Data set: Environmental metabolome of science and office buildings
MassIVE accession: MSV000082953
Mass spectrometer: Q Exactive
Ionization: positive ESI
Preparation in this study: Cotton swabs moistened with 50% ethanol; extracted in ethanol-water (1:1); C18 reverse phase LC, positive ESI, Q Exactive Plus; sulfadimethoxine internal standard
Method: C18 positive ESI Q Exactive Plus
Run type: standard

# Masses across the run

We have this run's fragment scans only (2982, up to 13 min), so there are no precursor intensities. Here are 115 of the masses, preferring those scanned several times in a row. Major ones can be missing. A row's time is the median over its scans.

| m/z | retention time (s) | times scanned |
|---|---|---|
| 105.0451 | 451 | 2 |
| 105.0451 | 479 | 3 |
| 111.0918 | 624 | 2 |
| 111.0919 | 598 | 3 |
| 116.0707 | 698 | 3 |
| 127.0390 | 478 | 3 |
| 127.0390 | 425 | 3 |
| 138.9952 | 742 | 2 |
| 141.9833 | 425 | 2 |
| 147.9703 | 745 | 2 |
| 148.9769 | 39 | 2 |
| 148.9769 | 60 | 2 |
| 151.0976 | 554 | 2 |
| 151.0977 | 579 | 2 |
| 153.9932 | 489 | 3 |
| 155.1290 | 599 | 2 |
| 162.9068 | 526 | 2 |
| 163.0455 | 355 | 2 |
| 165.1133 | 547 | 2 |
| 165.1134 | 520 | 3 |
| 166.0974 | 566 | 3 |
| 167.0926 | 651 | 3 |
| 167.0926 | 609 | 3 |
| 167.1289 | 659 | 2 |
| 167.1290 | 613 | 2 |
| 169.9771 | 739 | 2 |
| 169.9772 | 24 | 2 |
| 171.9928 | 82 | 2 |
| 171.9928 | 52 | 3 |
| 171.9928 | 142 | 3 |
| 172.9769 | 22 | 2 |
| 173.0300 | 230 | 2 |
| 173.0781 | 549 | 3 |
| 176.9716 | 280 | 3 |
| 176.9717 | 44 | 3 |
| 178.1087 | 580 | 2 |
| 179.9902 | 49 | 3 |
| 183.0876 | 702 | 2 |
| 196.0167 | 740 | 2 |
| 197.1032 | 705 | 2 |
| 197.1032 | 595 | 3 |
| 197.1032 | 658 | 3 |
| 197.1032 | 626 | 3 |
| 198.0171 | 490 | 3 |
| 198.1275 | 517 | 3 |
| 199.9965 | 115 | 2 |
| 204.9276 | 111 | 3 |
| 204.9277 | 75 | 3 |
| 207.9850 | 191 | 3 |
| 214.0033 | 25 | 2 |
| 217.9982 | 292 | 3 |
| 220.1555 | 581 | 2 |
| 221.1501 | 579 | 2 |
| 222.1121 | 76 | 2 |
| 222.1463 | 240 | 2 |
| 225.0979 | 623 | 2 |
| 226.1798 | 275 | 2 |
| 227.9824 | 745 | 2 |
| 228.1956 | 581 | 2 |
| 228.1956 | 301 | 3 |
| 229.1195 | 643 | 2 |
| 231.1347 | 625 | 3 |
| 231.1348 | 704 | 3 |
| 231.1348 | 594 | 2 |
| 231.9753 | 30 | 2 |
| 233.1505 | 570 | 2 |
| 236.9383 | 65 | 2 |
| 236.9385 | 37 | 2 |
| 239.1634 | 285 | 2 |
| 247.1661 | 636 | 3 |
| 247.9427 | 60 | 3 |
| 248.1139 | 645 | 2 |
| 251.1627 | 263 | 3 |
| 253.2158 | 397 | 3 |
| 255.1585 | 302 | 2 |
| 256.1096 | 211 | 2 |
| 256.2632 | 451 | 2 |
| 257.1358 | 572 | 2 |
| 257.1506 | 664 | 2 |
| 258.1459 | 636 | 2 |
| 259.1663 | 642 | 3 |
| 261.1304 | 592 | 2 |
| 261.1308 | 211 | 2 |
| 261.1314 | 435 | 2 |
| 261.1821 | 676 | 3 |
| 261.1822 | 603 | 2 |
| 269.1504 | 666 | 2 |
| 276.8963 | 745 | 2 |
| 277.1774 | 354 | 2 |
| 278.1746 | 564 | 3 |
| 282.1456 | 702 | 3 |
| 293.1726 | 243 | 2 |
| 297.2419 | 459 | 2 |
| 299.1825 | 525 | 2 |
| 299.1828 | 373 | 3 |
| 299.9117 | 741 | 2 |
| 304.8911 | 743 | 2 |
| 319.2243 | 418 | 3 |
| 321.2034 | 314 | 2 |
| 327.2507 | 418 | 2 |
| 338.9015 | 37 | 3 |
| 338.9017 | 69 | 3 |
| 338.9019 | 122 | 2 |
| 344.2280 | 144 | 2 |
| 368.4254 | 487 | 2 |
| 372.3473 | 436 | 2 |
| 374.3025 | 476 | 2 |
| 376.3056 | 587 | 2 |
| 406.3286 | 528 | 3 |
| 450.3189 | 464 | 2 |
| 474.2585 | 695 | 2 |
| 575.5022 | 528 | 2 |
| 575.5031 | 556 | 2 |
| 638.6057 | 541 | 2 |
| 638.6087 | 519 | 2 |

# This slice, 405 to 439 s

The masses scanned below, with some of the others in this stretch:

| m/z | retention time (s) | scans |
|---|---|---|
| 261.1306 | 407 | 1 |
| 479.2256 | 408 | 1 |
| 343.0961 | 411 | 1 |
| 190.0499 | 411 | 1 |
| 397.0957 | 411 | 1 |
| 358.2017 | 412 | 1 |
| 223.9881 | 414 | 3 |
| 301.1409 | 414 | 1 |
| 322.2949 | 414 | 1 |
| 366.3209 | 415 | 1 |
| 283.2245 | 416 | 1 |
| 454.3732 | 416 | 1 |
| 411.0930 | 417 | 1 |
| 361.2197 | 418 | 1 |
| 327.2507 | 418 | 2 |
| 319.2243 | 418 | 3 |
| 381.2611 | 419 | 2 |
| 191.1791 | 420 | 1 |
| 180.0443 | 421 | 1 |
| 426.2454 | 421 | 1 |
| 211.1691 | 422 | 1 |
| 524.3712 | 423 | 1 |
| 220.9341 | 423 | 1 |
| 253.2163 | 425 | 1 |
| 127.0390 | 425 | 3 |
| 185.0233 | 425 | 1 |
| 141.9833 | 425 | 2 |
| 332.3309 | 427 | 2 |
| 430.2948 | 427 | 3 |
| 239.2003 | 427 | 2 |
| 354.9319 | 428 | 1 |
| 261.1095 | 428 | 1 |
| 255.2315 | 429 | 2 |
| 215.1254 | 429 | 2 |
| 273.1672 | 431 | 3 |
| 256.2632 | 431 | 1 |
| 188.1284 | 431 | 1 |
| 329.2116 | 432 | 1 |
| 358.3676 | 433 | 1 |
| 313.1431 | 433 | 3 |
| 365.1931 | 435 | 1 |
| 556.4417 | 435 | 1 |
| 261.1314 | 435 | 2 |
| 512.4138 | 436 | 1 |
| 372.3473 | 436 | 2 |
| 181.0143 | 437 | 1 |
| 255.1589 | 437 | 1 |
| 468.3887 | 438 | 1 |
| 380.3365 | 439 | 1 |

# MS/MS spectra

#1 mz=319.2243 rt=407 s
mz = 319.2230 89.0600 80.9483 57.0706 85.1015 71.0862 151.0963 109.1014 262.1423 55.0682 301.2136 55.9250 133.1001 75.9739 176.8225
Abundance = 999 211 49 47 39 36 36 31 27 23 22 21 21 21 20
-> Losses from the precursor: H2O to 301.2136. Best ion formula, uncertain: C18H32NaO3+. This scan alone may not settle the call. Estimated probability 0.72.

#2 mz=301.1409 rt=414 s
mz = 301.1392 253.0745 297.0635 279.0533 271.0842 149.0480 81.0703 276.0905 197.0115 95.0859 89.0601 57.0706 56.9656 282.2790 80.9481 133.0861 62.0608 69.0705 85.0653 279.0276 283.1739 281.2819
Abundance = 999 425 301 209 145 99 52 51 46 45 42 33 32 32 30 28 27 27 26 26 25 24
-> Low-mass fragments fit 133.0861 C6H13O3+, 95.0859 C7H11+, 89.0601 C4H9O2+, 81.0703 C6H9+, 57.0706 C4H9+. No formula scored well. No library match.

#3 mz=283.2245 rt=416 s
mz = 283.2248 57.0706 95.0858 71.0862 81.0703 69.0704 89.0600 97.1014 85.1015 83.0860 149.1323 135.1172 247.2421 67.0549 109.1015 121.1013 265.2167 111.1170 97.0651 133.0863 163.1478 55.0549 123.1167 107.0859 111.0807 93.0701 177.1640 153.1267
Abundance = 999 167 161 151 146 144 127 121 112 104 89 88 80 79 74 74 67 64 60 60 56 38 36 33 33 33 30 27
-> Best ion formula, uncertain: C15H32NaO3+. Another ion of the same compound would help confirm this. Estimated probability 0.69.

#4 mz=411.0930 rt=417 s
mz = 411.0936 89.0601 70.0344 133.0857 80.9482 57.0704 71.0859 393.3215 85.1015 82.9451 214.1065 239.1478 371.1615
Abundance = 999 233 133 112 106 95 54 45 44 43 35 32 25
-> Low-mass fragments fit 89.0601 C4H9O2+, 85.1015 C6H13+, 71.0859 C5H11+, 57.0704 C4H9+. Commonly read as 89.0601 (polyethylene glycol unit), though other structures fit. No formula scored well. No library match.

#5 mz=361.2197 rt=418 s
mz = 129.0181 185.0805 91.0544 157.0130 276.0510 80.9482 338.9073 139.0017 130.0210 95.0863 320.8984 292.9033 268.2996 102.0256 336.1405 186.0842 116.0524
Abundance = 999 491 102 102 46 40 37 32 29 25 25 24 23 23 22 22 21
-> Fragment formulas: 185.0805 C9H13O4+, 129.0181 C5H5O4+, 91.0544 C7H7+. [M+H]+ of C18H32O7, probably Tributyl citrate, CCCCOC(=O)CC(O)(CC(=O)OCCCC)C(=O)OCCCC. Estimated probability 0.80. Class: Carboxylic acids and derivatives.
Candidates for C18H32O7 [M+H]+, with the chance of each: Tributyl citrate, CCCCOC(=O)CC(O)(CC(=O)OCCCC)C(=O)OCCCC: 80%; tris(2-methylpropyl) 2-hydroxypropane-1,2,3-tricarboxylate, CC(C)COC(=O)CC(O)(CC(=O)OCC(C)C)C(=O)OCC(C)C: 5%; something else: 15%

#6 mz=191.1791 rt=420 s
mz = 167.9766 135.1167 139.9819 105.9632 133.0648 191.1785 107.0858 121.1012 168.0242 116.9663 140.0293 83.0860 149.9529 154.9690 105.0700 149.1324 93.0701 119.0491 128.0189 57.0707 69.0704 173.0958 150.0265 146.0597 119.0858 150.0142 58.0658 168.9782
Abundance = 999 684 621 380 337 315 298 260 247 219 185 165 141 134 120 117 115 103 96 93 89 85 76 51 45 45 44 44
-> Losses from the precursor: C3H6 to 149.1324, C4H8 to 135.1167. Best ion formula, uncertain: C14H23+. Some main peaks are unassigned, so the spectrum may be mixed.

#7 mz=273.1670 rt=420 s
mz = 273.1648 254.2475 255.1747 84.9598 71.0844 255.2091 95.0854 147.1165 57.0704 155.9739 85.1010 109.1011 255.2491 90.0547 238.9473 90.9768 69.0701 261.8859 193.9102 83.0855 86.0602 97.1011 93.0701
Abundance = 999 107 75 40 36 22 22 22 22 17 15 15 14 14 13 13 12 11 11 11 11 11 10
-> Low-mass fragments fit 147.1165 C11H15+, 109.1011 C8H13+, 95.0854 C7H11+, 85.1010 C6H13+, 57.0704 C4H9+. No formula scored well. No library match.

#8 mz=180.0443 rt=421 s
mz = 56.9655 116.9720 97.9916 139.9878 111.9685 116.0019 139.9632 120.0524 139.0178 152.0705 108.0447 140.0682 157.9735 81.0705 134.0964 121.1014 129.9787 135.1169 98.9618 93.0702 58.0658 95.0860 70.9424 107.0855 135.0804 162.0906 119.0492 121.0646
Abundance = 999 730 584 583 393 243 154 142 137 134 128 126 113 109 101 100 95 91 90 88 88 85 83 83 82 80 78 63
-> Low-mass fragments fit 58.0658 C3H8N+. No formula scored well. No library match.

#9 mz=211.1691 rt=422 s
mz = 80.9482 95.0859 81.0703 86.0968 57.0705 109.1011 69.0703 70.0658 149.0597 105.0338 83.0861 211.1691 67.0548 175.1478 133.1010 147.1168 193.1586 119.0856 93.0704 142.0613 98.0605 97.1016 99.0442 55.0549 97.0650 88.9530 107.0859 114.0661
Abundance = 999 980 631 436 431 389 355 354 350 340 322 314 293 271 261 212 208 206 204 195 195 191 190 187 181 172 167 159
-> Losses from the precursor: H2O to 193.1586, 2 H2O to 175.1478. Low-mass fragments fit 109.1011 C8H13+, 95.0859 C7H11+, 81.0703 C6H9+, 69.0703 C5H9+, 57.0705 C4H9+. No formula scored well. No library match.

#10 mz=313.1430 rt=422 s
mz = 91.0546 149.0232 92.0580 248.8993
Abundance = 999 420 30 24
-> Assigned ions: 149.0232 C8H5O3+, 91.0546 C7H7+. Tentatively Benzyl butyl phthalate, CCCCOC(=O)c1ccccc1C(=O)OCc1ccccc1 or a related isomer (C19H20O4, [M+H]+). Estimated probability 0.70. Class: Benzene and substituted derivatives.

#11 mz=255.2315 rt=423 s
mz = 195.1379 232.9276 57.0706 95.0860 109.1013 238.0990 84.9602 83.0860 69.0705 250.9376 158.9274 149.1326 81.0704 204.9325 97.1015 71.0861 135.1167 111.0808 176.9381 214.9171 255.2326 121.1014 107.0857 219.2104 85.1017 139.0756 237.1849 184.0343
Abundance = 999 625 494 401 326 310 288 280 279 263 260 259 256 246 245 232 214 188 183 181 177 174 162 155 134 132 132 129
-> Losses from the precursor: 2 H2O to 219.2104. Ion formula C16H31O2+; adduct and structure open. This scan alone may not settle the call.

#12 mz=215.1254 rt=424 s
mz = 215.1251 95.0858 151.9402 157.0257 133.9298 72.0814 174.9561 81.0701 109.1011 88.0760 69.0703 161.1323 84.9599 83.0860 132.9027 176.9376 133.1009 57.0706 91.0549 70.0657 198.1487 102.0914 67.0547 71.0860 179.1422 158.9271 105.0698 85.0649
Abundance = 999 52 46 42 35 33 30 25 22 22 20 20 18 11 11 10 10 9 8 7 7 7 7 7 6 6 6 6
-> Low-mass fragments fit 72.0814 C4H10N+, 71.0860 C5H11+, 70.0657 C4H8N+, 57.0706 C4H9+. No formula scored well. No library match.

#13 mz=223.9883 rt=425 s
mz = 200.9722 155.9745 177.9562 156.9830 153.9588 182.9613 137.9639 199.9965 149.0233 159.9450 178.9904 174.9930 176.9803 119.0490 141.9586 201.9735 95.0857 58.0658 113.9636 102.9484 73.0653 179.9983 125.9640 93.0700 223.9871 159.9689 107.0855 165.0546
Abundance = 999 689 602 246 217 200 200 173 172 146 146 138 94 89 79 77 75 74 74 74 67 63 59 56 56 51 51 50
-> Reads as inorganic or metal-containing ion. Estimated probability 0.80.

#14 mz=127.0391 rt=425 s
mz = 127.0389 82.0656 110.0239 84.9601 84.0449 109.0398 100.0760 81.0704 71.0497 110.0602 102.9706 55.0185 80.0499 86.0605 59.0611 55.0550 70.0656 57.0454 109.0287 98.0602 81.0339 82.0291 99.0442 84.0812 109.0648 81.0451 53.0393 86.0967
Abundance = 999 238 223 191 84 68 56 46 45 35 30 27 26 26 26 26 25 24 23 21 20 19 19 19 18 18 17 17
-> Low-mass fragments fit 109.0287 C6H5O2+, 71.0497 C4H7O+, 57.0454 C2H5N2+, 55.0550 C4H7+, 55.0185 C3H3O+. No formula scored well. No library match.

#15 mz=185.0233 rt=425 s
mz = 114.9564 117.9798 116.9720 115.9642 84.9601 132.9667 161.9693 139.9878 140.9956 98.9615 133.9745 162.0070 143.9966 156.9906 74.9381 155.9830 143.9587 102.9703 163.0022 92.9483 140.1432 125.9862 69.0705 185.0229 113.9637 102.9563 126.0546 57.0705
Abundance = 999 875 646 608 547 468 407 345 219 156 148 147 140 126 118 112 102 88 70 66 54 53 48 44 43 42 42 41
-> Reads as inorganic or metal-containing ion. Estimated probability 0.80.

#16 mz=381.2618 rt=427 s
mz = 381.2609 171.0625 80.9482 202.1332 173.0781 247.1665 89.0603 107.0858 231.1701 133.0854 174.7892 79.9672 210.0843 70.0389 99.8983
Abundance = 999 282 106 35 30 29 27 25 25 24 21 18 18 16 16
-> Best ion formula, uncertain: C20H38NaO5+. This scan alone may not settle the call. Estimated probability 0.64.

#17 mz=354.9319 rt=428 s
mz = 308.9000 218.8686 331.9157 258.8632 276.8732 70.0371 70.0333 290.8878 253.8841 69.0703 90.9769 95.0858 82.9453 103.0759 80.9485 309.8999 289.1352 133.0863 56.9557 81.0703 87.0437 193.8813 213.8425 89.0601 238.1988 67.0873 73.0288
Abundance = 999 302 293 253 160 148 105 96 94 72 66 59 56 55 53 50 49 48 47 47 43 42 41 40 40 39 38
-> Reads as inorganic or metal-containing ion. Estimated probability 0.80.

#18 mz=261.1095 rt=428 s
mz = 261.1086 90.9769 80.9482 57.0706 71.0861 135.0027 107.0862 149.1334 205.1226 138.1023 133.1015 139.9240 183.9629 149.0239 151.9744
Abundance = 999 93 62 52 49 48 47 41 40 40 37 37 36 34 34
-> Ion C13H18NaO4+, likely [M+Na]+ of C13H18O4; structure open. Another ion of the same compound would help confirm this. Estimated probability 0.75.

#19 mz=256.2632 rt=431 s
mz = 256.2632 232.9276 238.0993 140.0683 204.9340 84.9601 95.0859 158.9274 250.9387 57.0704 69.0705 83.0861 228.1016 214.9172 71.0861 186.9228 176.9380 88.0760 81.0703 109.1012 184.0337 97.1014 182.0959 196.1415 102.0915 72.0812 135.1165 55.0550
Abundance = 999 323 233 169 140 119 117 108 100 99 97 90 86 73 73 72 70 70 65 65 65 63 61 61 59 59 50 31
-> Best ion formula, uncertain: C16H34NO+.

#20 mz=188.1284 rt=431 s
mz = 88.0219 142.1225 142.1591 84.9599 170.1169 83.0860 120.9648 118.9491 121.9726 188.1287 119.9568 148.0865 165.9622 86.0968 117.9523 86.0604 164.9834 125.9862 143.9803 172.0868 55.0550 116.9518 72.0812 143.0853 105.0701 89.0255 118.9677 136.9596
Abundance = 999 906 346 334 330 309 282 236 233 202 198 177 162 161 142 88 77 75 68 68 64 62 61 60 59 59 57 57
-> Losses from the precursor: CH2O2 to 142.1225. Fragments: 170.1169 C9H16NO2+, 142.1225 C8H16NO+, 83.0860 C6H11+. Ion C9H18NO3+, likely [M+H]+ of C9H17NO3; structure open. Some main peaks are unassigned, so the spectrum may be mixed.

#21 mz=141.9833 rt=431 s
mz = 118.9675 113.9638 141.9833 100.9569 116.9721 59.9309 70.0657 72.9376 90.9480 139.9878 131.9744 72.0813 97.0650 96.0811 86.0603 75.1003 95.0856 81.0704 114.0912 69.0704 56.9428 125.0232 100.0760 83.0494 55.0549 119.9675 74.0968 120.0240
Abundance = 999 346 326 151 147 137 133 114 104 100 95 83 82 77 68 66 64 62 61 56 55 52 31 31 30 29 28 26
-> Reads as copper adduct ion (CuC6H7+). This scan alone may not settle the call. Estimated probability 0.79.

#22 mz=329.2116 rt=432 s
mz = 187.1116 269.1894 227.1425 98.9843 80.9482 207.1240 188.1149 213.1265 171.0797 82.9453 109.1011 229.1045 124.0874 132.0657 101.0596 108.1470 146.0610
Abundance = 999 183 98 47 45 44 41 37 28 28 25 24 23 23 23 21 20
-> Ion C21H29O3+, likely [M+H]+ of C21H28O3; structure open. Estimated probability 0.86. Class: Prenol lipids. This scan alone may not settle the call.
Candidates for C21H28O3 [M+H]+, with the chance of each: methyl 7-oxodehydroabietate, COC(=O)C1(C)CCCC2(C)c3ccc(C(C)C)cc3C(=O)CC12: 34%; COC(=O)C1(C)CCCC2(C)c3cc(O)c(C(C)C)cc3C=CC12: 8%; C=C(C)c1cc(O)cc2c1CCC1C(C)(C(=O)OC)CCCC21C: 6%; something else: 52%

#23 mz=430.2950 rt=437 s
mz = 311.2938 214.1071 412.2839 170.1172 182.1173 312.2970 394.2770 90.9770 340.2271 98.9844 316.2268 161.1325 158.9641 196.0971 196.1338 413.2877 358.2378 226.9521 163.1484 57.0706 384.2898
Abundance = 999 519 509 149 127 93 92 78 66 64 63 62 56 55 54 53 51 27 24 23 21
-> Losses from the precursor: H2O to 412.2839. Assigned product ions: 412.2839 C26H38NO3+, 214.1071 C10H16NO4+, 170.1172 C9H16NO2+. Ion formula C26H40NO4+; adduct and structure open. Estimated probability 1.00.

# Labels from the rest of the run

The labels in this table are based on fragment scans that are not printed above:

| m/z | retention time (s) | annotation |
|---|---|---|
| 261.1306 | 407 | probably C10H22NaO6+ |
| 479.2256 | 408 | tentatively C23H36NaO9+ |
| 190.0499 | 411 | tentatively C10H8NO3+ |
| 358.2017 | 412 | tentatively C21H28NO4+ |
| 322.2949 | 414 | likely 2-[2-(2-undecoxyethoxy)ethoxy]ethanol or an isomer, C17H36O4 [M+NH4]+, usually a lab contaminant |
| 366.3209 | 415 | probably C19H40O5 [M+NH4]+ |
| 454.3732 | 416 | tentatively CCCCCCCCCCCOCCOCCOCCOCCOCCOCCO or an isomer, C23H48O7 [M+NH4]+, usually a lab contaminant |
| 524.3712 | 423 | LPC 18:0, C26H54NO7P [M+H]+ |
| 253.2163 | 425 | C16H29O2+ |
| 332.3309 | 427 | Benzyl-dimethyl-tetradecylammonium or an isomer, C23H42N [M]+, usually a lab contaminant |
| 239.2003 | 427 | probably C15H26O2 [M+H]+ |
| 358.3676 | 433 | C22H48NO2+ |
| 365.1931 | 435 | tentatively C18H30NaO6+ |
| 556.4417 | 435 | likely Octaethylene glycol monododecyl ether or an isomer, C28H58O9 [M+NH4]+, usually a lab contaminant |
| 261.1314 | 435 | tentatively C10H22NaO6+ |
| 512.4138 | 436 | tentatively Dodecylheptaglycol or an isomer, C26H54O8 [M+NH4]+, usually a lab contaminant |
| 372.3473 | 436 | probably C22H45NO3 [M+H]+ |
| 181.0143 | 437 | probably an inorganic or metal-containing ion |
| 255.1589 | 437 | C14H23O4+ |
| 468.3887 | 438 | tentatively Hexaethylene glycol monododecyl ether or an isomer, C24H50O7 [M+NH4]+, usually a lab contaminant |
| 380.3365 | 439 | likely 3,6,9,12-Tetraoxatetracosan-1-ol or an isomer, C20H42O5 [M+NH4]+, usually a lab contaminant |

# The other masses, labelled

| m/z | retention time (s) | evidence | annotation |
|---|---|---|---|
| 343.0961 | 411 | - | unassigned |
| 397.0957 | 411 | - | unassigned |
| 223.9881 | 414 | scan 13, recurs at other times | probably an inorganic or metal-containing ion (perhaps background, or a peak's tail) |
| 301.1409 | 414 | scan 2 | unassigned |
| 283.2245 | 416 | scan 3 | tentatively C15H32NaO3+ |
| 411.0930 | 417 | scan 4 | unassigned |
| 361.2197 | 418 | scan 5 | likely Tributyl citrate, C18H32O7 [M+H]+, usually a lab contaminant |
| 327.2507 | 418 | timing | probably [M+Na]+ of the molecule that gives 322.2949 (likely 2-[2-(2-undecoxyethoxy)ethoxy]ethanol or an isomer), usually a lab contaminant |
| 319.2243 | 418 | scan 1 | tentatively C18H32NaO3+ |
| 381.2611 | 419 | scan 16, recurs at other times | tentatively C20H38NaO5+ (perhaps background, or a peak's tail) |
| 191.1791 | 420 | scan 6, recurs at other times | tentatively C14H23+ (the spectrum may be mixed) (perhaps background, or a peak's tail) |
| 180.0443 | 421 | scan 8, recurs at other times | unassigned (perhaps background, or a peak's tail) |
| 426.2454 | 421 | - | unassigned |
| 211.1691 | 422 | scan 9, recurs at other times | unassigned (perhaps background, or a peak's tail) |
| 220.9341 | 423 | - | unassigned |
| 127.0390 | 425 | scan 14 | unassigned |
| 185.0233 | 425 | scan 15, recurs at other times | probably an inorganic or metal-containing ion (perhaps background, or a peak's tail) |
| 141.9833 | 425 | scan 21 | probably a copper adduct ion |
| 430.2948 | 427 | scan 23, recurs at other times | C26H40NO4+ (perhaps background, or a peak's tail) |
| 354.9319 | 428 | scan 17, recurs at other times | probably an inorganic or metal-containing ion (perhaps background, or a peak's tail) |
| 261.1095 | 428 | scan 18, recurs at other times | probably C13H18O4 [M+Na]+ (perhaps background, or a peak's tail) |
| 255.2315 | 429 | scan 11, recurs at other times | probably C16H31O2+ (perhaps background, or a peak's tail) |
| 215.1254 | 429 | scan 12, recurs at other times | unassigned (perhaps background, or a peak's tail) |
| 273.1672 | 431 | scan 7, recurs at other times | unassigned (perhaps background, or a peak's tail) |
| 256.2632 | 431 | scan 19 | tentatively C16H34NO+ |
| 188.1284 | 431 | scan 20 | probably C9H17NO3 [M+H]+ (the spectrum may be mixed) |
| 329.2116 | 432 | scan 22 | probably C21H28O3 [M+H]+ |
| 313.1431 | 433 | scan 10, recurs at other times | tentatively Benzyl butyl phthalate or an isomer, C19H20O4 [M+H]+, usually a lab contaminant (perhaps background, or a peak's tail) |

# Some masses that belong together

- At 414 s, 2 masses probably come from one molecule, likely 2-[2-(2-undecoxyethoxy)ethoxy]ethanol or an isomer (C17H36O4), usually a lab contaminant: 322.2949 [M+NH4]+ and 327.2507 [M+Na]+.